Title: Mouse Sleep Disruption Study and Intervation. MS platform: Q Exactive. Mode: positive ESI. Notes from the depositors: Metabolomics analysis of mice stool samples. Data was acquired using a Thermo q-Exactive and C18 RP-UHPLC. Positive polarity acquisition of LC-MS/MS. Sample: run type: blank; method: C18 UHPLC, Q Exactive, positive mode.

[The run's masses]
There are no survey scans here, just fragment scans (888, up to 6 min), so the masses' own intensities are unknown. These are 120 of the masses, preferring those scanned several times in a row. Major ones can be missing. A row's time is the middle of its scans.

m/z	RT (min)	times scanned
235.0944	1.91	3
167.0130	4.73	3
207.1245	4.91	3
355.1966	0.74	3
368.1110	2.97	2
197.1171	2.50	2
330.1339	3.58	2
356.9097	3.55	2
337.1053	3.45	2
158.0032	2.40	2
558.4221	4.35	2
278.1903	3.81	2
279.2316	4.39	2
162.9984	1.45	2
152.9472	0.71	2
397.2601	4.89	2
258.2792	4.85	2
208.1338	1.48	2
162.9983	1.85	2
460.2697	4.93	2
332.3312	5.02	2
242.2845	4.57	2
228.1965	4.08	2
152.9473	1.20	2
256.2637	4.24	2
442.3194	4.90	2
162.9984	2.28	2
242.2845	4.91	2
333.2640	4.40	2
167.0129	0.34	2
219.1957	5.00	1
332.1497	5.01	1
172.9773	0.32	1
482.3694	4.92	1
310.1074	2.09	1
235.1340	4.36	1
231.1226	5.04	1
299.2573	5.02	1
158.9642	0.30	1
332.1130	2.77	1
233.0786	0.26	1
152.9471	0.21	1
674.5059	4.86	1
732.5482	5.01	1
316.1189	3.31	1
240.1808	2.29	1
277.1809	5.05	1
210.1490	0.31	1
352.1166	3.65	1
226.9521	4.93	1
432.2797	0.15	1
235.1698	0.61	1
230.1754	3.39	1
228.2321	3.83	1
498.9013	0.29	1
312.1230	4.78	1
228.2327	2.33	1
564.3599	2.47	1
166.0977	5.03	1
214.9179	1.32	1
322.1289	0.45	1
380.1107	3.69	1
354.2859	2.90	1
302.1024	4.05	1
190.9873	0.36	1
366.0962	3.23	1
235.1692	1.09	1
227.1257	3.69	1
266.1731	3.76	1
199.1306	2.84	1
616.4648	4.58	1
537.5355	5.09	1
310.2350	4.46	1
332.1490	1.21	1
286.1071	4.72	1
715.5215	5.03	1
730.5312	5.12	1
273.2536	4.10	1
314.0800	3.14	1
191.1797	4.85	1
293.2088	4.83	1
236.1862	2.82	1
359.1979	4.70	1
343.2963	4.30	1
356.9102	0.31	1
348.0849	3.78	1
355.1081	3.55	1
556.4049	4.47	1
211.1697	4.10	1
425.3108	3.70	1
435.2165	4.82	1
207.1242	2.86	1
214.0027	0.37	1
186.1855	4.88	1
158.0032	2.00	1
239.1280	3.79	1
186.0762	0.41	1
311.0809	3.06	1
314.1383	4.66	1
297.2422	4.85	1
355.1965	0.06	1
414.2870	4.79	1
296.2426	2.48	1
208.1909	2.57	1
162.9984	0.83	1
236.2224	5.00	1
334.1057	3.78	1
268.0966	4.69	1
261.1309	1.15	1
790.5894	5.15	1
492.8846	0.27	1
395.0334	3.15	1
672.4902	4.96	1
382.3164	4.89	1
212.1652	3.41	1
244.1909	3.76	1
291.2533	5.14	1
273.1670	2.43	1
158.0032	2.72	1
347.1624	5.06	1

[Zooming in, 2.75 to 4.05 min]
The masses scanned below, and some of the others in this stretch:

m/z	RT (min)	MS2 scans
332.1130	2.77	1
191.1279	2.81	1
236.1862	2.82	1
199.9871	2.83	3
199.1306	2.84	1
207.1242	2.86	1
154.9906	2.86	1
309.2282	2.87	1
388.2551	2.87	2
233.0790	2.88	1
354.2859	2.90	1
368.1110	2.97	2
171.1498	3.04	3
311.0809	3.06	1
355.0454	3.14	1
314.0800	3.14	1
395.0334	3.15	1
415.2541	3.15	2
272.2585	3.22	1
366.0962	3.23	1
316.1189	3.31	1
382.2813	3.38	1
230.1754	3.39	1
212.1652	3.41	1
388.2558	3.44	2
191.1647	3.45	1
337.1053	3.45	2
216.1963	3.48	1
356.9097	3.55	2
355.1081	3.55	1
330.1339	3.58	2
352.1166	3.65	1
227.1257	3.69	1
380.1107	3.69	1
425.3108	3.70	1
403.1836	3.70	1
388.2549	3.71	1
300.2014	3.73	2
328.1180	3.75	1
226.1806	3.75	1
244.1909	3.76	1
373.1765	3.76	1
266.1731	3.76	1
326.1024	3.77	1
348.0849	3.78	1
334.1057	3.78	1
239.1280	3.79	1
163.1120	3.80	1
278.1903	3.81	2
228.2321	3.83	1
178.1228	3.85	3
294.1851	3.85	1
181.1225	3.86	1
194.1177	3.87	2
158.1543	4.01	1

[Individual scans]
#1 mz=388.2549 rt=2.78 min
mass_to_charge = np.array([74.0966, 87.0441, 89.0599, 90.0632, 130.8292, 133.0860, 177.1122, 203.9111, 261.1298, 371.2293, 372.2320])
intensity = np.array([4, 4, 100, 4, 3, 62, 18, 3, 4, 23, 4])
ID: Likely Octaethylene glycol, OCCOCCOCCOCCOCCOCCOCCOCCO (C16H34O9, [M+NH4]+). (p = 0.90). Likely class: Organooxygen compounds.
Annotated peaks: 371.2293 C16H35O9+ (NH3 lost); 177.1122 C8H17O4+ (piece *CCOCCOCCOCCO); 133.0860 C6H13O3+ (piece *CCOCCOCCO); 89.0599 C4H9O2+ (piece *CCOCCO)
Candidates for C16H34O9 [M+NH4]+, with the chance of each: Octaethylene glycol, OCCOCCOCCOCCOCCOCCOCCOCCO 90%; something else 10%

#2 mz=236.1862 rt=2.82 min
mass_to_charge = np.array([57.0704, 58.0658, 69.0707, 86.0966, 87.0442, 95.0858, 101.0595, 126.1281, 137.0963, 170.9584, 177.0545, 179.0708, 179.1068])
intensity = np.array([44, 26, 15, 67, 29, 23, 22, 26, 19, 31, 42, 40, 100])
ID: Tentative composition C11H26NO4+. This spectrum alone may not be enough to confirm it. (p = 0.78).
Annotated peaks: 137.0963 C9H13O+; 101.0595 C5H9O2+; 95.0858 C7H11+; 87.0442 C4H7O2+; 69.0707 C5H9+; 57.0704 C4H9+

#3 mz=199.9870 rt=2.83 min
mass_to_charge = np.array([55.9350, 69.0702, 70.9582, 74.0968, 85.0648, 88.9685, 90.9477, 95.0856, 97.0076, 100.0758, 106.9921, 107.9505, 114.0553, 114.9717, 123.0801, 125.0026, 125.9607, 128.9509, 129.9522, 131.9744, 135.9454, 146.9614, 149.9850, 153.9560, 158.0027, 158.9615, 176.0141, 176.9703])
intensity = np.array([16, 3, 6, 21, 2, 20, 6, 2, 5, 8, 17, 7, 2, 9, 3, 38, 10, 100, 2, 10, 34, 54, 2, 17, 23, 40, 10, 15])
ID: Likely iron adduct ion: FeC5H8N2O3+. (p = 0.95)

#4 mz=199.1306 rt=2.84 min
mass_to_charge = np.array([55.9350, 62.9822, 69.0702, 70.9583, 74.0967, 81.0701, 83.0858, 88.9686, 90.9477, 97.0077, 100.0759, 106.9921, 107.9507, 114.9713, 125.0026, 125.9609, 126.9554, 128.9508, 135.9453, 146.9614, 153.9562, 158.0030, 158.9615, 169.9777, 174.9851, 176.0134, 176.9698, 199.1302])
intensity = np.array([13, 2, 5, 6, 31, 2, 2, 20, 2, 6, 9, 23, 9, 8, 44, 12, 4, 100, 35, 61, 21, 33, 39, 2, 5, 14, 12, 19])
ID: Tentative composition C9H20NaO3+. Another ion of the same compound would help confirm this. Some main peaks are unassigned, so the spectrum may be mixed.

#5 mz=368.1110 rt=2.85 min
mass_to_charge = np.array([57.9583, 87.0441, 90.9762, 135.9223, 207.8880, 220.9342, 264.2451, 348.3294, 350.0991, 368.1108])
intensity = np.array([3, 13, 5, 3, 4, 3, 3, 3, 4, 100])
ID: Tentative composition C18H19NNaO6+. A better scan would help confirm this.

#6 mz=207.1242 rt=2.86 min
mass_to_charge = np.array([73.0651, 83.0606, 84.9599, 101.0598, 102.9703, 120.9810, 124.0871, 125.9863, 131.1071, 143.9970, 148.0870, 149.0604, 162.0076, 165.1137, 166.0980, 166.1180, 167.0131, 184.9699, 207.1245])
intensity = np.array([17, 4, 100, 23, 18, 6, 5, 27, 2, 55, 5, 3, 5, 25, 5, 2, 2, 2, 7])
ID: The ion is C10H15N4O+. Another ion of the same compound would help confirm this. Some main peaks are unassigned, so the spectrum may be mixed.

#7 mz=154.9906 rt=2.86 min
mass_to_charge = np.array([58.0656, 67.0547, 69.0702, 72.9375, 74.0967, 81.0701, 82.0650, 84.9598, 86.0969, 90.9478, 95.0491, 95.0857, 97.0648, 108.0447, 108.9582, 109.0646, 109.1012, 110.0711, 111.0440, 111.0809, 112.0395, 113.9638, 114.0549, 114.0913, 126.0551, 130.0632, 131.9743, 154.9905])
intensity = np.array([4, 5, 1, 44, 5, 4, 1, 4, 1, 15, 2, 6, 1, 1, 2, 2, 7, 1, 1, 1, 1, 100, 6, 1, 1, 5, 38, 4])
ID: Reads as inorganic or metal-containing ion. (p = 0.80)

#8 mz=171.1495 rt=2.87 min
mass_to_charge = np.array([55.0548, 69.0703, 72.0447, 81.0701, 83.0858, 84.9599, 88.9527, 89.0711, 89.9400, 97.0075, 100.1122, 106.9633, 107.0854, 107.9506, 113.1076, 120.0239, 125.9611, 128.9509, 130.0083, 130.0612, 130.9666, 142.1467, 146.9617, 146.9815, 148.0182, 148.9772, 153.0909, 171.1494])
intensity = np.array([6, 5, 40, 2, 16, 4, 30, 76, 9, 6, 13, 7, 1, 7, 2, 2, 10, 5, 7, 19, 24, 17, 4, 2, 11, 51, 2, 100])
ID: Ion C9H19N2O+, likely [M+H]+ of C9H18N2O; structure open. (p = 0.88).
Annotated peaks: 171.1494 C9H19N2O+ precursor; 100.1122 C6H14N+ (C3H5NO lost); 89.0711 C3H9N2O+ (C6H10 lost); 83.0858 C6H11+ (C3H8N2O lost); 72.0447 C3H6NO+ (C6H13N lost); 69.0703 C5H9+; 55.0548 C4H7+
Candidates for C9H18N2O [M+H]+, with the chance of each: 3-Cyclohexyl-1,1-dimethylurea, CN(C)C(=O)NC1CCCCC1 32%; 1-Cyclohexyl-3-ethylurea, CCNC(=O)NC1CCCCC1 4%; something else 64%

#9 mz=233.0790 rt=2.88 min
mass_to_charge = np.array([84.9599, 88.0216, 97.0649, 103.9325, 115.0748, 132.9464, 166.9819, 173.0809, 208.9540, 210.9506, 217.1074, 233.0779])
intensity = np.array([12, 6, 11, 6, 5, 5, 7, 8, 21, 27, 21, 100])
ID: Tentative composition C11H14NaO4+. A better scan would help confirm this.

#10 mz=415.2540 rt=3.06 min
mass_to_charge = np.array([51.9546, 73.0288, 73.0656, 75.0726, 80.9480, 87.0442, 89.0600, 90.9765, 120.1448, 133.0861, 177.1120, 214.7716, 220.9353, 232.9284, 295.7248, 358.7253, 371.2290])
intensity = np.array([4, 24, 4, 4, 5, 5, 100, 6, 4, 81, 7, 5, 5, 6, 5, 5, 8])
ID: Likely Nonaethylene glycol, OCCOCCOCCOCCOCCOCCOCCOCCOCCO (C18H38O10, [M+H]+). (p = 0.88). Likely class: Organooxygen compounds.
Annotated peaks: 371.2290 C16H35O9+ (C2H4O lost); 177.1120 C8H17O4+ (piece *CCOCCOCCOCCO); 133.0861 C6H13O3+ (piece *CCOCCOCCO); 89.0600 C4H9O2+ (piece *CCOCCO); 87.0442 C4H7O2+; 73.0656 C4H9O+; 73.0288 C3H5O2+
Candidates for C18H38O10 [M+H]+, with the chance of each: Nonaethylene glycol, OCCOCCOCCOCCOCCOCCOCCOCCOCCO 88%; something else 12%

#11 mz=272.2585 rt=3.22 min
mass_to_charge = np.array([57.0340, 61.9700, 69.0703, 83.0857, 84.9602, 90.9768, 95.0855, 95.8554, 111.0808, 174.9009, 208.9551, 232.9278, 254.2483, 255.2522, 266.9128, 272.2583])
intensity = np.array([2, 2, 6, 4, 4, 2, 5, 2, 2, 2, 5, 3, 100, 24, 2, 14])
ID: Ion C16H34NO2+, likely [M+H]+ of C16H33NO2; structure open. (p = 0.88).
Annotated peaks: 272.2583 C16H34NO2+ precursor; 254.2483 C16H32NO+ (H2O lost); 95.0855 C7H11+; 83.0857 C6H11+; 69.0703 C5H9+

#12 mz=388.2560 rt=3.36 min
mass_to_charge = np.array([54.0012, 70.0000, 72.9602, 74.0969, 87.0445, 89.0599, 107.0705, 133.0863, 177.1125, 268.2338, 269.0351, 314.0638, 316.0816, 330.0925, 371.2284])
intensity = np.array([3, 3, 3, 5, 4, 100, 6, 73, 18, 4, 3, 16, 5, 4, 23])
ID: Likely Octaethylene glycol, OCCOCCOCCOCCOCCOCCOCCOCCO (C16H34O9, [M+NH4]+). (p = 0.88). Likely class: Organooxygen compounds.
Annotated peaks: 371.2284 C16H35O9+ (NH3 lost); 177.1125 C8H17O4+ (piece *CCOCCOCCOCCO); 133.0863 C6H13O3+ (piece *CCOCCOCCO); 107.0705 C4H11O3+ (piece *OCCOCCO); 89.0599 C4H9O2+ (piece *CCOCCO); 87.0445 C4H7O2+
Candidates for C16H34O9 [M+NH4]+, with the chance of each: Octaethylene glycol, OCCOCCOCCOCCOCCOCCOCCOCCO 88%; something else 12%

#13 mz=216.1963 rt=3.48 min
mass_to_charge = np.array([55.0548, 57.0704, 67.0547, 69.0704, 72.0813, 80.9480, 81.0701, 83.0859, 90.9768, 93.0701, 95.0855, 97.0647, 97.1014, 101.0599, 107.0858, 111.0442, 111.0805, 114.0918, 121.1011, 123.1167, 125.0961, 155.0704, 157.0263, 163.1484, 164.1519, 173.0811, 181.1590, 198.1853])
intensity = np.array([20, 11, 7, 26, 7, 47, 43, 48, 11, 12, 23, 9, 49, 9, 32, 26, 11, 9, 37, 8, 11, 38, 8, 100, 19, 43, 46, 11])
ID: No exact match. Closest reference: 12-Hydroxy lauric acid, O=C(O)CCCCCCCCCCCO ([M+H]+ 217.1798), shifted by -0.9840 (+HN -O). (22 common, 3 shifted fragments) Ion C12H26NO2+, neutral C12H25NO2. The formula is firmer than the structure.
Annotated peaks: 198.1853 C12H24NO+ (H2O lost); 181.1590 C12H21O+ (H2O + NH3 lost); 163.1484 C12H19+ (2 H2O + NH3 lost); 123.1167 C9H15+; 121.1011 C9H13+; 114.0918 C6H12NO+; 111.0805 C7H11O+; 107.0858 C8H11+; 101.0599 C5H9O2+; 97.1014 C7H13+; 97.0647 C6H9O+; 95.0855 C7H11+; 93.0701 C7H9+; 83.0859 C6H11+; 81.0701 C6H9+; 72.0813 C4H10N+; 69.0704 C5H9+; 67.0547 C5H7+; 57.0704 C4H9+; 55.0548 C4H7+

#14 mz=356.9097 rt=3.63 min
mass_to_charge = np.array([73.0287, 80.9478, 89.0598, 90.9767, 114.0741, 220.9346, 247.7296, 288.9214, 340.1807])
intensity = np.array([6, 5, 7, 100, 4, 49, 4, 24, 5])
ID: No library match. Formula: undetermined. Small ions: 89.0598 C4H9O2+, 73.0287 C3H5O2+.

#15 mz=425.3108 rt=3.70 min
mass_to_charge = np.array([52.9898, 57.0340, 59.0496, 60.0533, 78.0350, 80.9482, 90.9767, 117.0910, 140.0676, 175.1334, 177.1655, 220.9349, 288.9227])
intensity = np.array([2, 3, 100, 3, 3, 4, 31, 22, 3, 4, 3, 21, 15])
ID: Likely PPG (7), CC(O)COC(C)COC(C)COC(C)COC(C)COC(C)COC(C)CO (C21H44O8, [M+H]+). (p = 0.73). Likely class: Organooxygen compounds.
Annotated peaks: 175.1334 C9H19O3+; 117.0910 C6H13O2+; 59.0496 C3H7O+
Candidates for C21H44O8 [M+H]+, with the chance of each: PPG (7), CC(O)COC(C)COC(C)COC(C)COC(C)COC(C)COC(C)CO 73%; something else 27%

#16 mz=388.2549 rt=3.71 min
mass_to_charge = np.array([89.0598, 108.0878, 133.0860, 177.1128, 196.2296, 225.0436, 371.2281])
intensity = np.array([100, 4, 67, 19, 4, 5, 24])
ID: Best structure, with high confidence: Octaethylene glycol, OCCOCCOCCOCCOCCOCCOCCOCCO (C16H34O9, [M+NH4]+). (p = 0.90). Likely class: Organooxygen compounds.
Annotated peaks: 371.2281 C16H35O9+ (NH3 lost); 177.1128 C8H17O4+ (piece *CCOCCOCCOCCO); 133.0860 C6H13O3+ (piece *CCOCCOCCO); 89.0598 C4H9O2+ (piece *CCOCCO)
Candidates for C16H34O9 [M+NH4]+, with the chance of each: Octaethylene glycol, OCCOCCOCCOCCOCCOCCOCCOCCO 90%; something else 10%

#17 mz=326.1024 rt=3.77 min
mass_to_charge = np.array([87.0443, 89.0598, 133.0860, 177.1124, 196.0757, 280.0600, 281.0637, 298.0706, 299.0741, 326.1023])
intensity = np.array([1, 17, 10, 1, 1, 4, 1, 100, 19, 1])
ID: Level 4: C18H16NO5+.
Annotated peaks: 326.1023 C18H16NO5+ precursor; 298.0706 C16H12NO5+ (C2H4 lost)

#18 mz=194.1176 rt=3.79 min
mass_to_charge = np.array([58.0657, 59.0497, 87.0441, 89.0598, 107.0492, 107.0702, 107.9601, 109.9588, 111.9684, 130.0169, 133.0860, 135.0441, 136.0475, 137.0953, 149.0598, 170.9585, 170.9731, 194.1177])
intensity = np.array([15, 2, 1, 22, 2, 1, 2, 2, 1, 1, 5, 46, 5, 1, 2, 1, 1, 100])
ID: The ion is C11H16NO2+. (p = 1.00).
Annotated peaks: 194.1177 C11H16NO2+ precursor; 135.0441 C8H7O2+ (C3H9N lost); 58.0657 C3H8N+
Candidates for C11H16NO2 [M]+, with the chance of each: (4-carboxyphenyl)methyl-trimethylazanium, C[N+](C)(C)Cc1ccc(C(=O)O)cc1 15%; something else 85%

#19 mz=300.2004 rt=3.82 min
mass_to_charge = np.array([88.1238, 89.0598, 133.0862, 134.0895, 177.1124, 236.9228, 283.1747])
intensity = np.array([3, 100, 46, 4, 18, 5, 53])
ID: Best structure, with high confidence: Hexaethylene glycol, OCCOCCOCCOCCOCCOCCO (C12H26O7, [M+NH4]+). (p = 0.94). Likely class: Organooxygen compounds.
Annotated peaks: 283.1747 C12H27O7+ (NH3 lost); 133.0862 C6H13O3+ (piece *CCOCCOCCO); 89.0598 C4H9O2+ (piece *CCOCCO)
Candidates for C12H26O7 [M+NH4]+, with the chance of each: Hexaethylene glycol, OCCOCCOCCOCCOCCOCCO 94%; something else 6%

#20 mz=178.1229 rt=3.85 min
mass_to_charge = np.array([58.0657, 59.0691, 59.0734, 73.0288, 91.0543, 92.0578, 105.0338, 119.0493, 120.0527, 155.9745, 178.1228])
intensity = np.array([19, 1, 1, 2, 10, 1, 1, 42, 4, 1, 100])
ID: The ion is C11H16NO+. (p = 1.00).
Annotated peaks: 178.1228 C11H16NO+ precursor; 119.0493 C8H7O+ (C3H9N lost); 91.0543 C7H7+ (C4H9NO lost); 58.0657 C3H8N+
Candidates for C11H16NO [M]+, with the chance of each: (3-formylphenyl)methyl-trimethylazanium, C[N+](C)(C)Cc1cccc(C=O)c1 34%; (2-formylphenyl)methyl-trimethylazanium, C[N+](C)(C)Cc1ccccc1C=O 27%; trimethyl(phenacyl)azanium, C[N+](C)(C)CC(=O)c1ccccc1 16%; (4-formylphenyl)methyl-trimethylazanium, C[N+](C)(C)Cc1ccc(C=O)cc1 4%; something else 19%

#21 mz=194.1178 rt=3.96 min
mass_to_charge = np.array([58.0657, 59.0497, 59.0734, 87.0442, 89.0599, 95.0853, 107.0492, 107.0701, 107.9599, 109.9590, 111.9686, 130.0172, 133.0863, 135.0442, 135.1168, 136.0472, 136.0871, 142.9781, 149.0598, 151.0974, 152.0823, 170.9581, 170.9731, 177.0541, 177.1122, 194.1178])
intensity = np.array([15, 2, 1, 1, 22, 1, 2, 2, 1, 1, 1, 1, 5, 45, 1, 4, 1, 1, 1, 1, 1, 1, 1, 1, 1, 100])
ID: The ion is C11H16NO2+. (p = 1.00).
Annotated peaks: 194.1178 C11H16NO2+ precursor; 135.0442 C8H7O2+ (C3H9N lost); 107.0492 C7H7O+ (C4H9NO lost); 58.0657 C3H8N+
Candidates for C11H16NO2 [M]+, with the chance of each: (4-carboxyphenyl)methyl-trimethylazanium, C[N+](C)(C)Cc1ccc(C(=O)O)cc1 15%; something else 85%

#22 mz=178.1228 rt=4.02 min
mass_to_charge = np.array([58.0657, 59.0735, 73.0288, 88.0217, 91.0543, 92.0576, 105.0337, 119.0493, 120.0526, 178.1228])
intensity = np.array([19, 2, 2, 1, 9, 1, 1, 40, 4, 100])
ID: The ion is C11H16NO+. (p = 1.00). Likely class: Benzene and substituted derivatives.
Annotated peaks: 178.1228 C11H16NO+ precursor; 119.0493 C8H7O+ (C3H9N lost); 91.0543 C7H7+ (C4H9NO lost); 58.0657 C3H8N+
Candidates for C11H16NO [M]+, with the chance of each: (3-formylphenyl)methyl-trimethylazanium, C[N+](C)(C)Cc1cccc(C=O)c1 34%; (2-formylphenyl)methyl-trimethylazanium, C[N+](C)(C)Cc1ccccc1C=O 27%; trimethyl(phenacyl)azanium, C[N+](C)(C)CC(=O)c1ccccc1 16%; (4-formylphenyl)methyl-trimethylazanium, C[N+](C)(C)Cc1ccc(C=O)cc1 4%; something else 19%

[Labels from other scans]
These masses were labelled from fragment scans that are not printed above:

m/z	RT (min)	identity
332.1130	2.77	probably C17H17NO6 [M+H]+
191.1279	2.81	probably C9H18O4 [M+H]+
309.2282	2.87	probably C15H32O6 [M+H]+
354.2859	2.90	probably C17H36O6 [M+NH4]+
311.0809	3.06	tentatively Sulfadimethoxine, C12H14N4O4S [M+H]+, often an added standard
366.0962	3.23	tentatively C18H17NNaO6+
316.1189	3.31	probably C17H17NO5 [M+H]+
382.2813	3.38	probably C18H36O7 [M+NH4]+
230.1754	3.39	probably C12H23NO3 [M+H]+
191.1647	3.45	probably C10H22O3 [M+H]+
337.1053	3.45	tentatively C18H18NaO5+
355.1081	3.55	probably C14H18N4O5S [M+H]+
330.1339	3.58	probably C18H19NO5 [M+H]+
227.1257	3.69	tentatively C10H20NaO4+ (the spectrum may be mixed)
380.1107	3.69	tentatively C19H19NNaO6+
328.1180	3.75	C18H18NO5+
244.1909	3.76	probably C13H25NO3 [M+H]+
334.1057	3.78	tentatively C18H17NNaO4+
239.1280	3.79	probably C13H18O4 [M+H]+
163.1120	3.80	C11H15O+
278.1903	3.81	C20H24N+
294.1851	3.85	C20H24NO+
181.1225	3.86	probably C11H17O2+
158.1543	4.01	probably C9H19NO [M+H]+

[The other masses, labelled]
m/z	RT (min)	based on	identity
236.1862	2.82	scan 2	tentatively C11H26NO4+
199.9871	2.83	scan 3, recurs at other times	probably an iron adduct ion (perhaps background, or a peak's tail)
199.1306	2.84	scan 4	tentatively C9H20NaO3+ (the spectrum may be mixed)
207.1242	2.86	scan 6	probably C10H15N4O+ (the spectrum may be mixed)
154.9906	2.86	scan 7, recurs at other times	probably an inorganic or metal-containing ion (perhaps background, or a peak's tail)
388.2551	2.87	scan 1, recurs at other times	likely Octaethylene glycol, C16H34O9 [M+NH4]+, usually a lab contaminant (perhaps background, or a peak's tail)
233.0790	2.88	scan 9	tentatively C11H14NaO4+
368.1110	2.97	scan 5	tentatively C18H19NNaO6+
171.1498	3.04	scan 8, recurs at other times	probably C9H18N2O [M+H]+ (perhaps background, or a peak's tail)
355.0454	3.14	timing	probably [M+2Na-H]+ of the molecule that gives 311.0809 (tentatively Sulfadimethoxine), often an added standard
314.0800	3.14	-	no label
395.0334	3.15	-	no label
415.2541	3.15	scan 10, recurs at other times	likely Nonaethylene glycol, C18H38O10 [M+H]+, usually a lab contaminant (perhaps background, or a peak's tail)
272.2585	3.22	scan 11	probably C16H33NO2 [M+H]+
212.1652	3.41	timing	probably [M+H-H2O]+ of the molecule that gives 230.1754 (C12H23NO3)
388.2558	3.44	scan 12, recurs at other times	likely Octaethylene glycol, C16H34O9 [M+NH4]+, usually a lab contaminant (perhaps background, or a peak's tail)
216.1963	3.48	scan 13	probably C12H25NO2 [M+H]+
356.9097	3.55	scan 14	no label
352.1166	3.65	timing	probably [M+Na]+ of the molecule that gives 330.1339 (C18H19NO5)
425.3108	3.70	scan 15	likely PPG (7), C21H44O8 [M+H]+, usually a lab contaminant
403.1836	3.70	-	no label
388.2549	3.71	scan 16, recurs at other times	Octaethylene glycol, C16H34O9 [M+NH4]+, usually a lab contaminant (perhaps background, or a peak's tail)
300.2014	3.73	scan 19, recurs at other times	Hexaethylene glycol, C12H26O7 [M+NH4]+, usually a lab contaminant (perhaps background, or a peak's tail)
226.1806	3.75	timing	probably [M+H-H2O]+ of the molecule that gives 244.1909 (C13H25NO3)
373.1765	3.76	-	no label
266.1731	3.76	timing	probably [M+Na]+ of the molecule that gives 244.1909 (C13H25NO3)
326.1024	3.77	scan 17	C18H16NO5+
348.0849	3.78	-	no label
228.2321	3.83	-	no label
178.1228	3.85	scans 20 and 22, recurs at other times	C11H16NO+ (perhaps background, or a peak's tail)
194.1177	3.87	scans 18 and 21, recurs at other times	C11H16NO2+ (perhaps background, or a peak's tail)

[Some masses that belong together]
- At 3.06 min, 2 masses probably come from one molecule, tentatively Sulfadimethoxine (C12H14N4O4S), often an added standard: 311.0809 [M+H]+ and 355.0454 [M+2Na-H]+.
- At 3.39 min, 2 masses probably come from one molecule, C12H23NO3: 230.1754 [M+H]+ and 212.1652 [M+H-H2O]+.
- At 3.58 min, 2 masses probably come from one molecule, C18H19NO5: 330.1339 [M+H]+ and 352.1166 [M+Na]+.
- At 3.76 min, 3 masses probably come from one molecule, C13H25NO3: 244.1909 [M+H]+, 266.1731 [M+Na]+ and 226.1806 [M+H-H2O]+.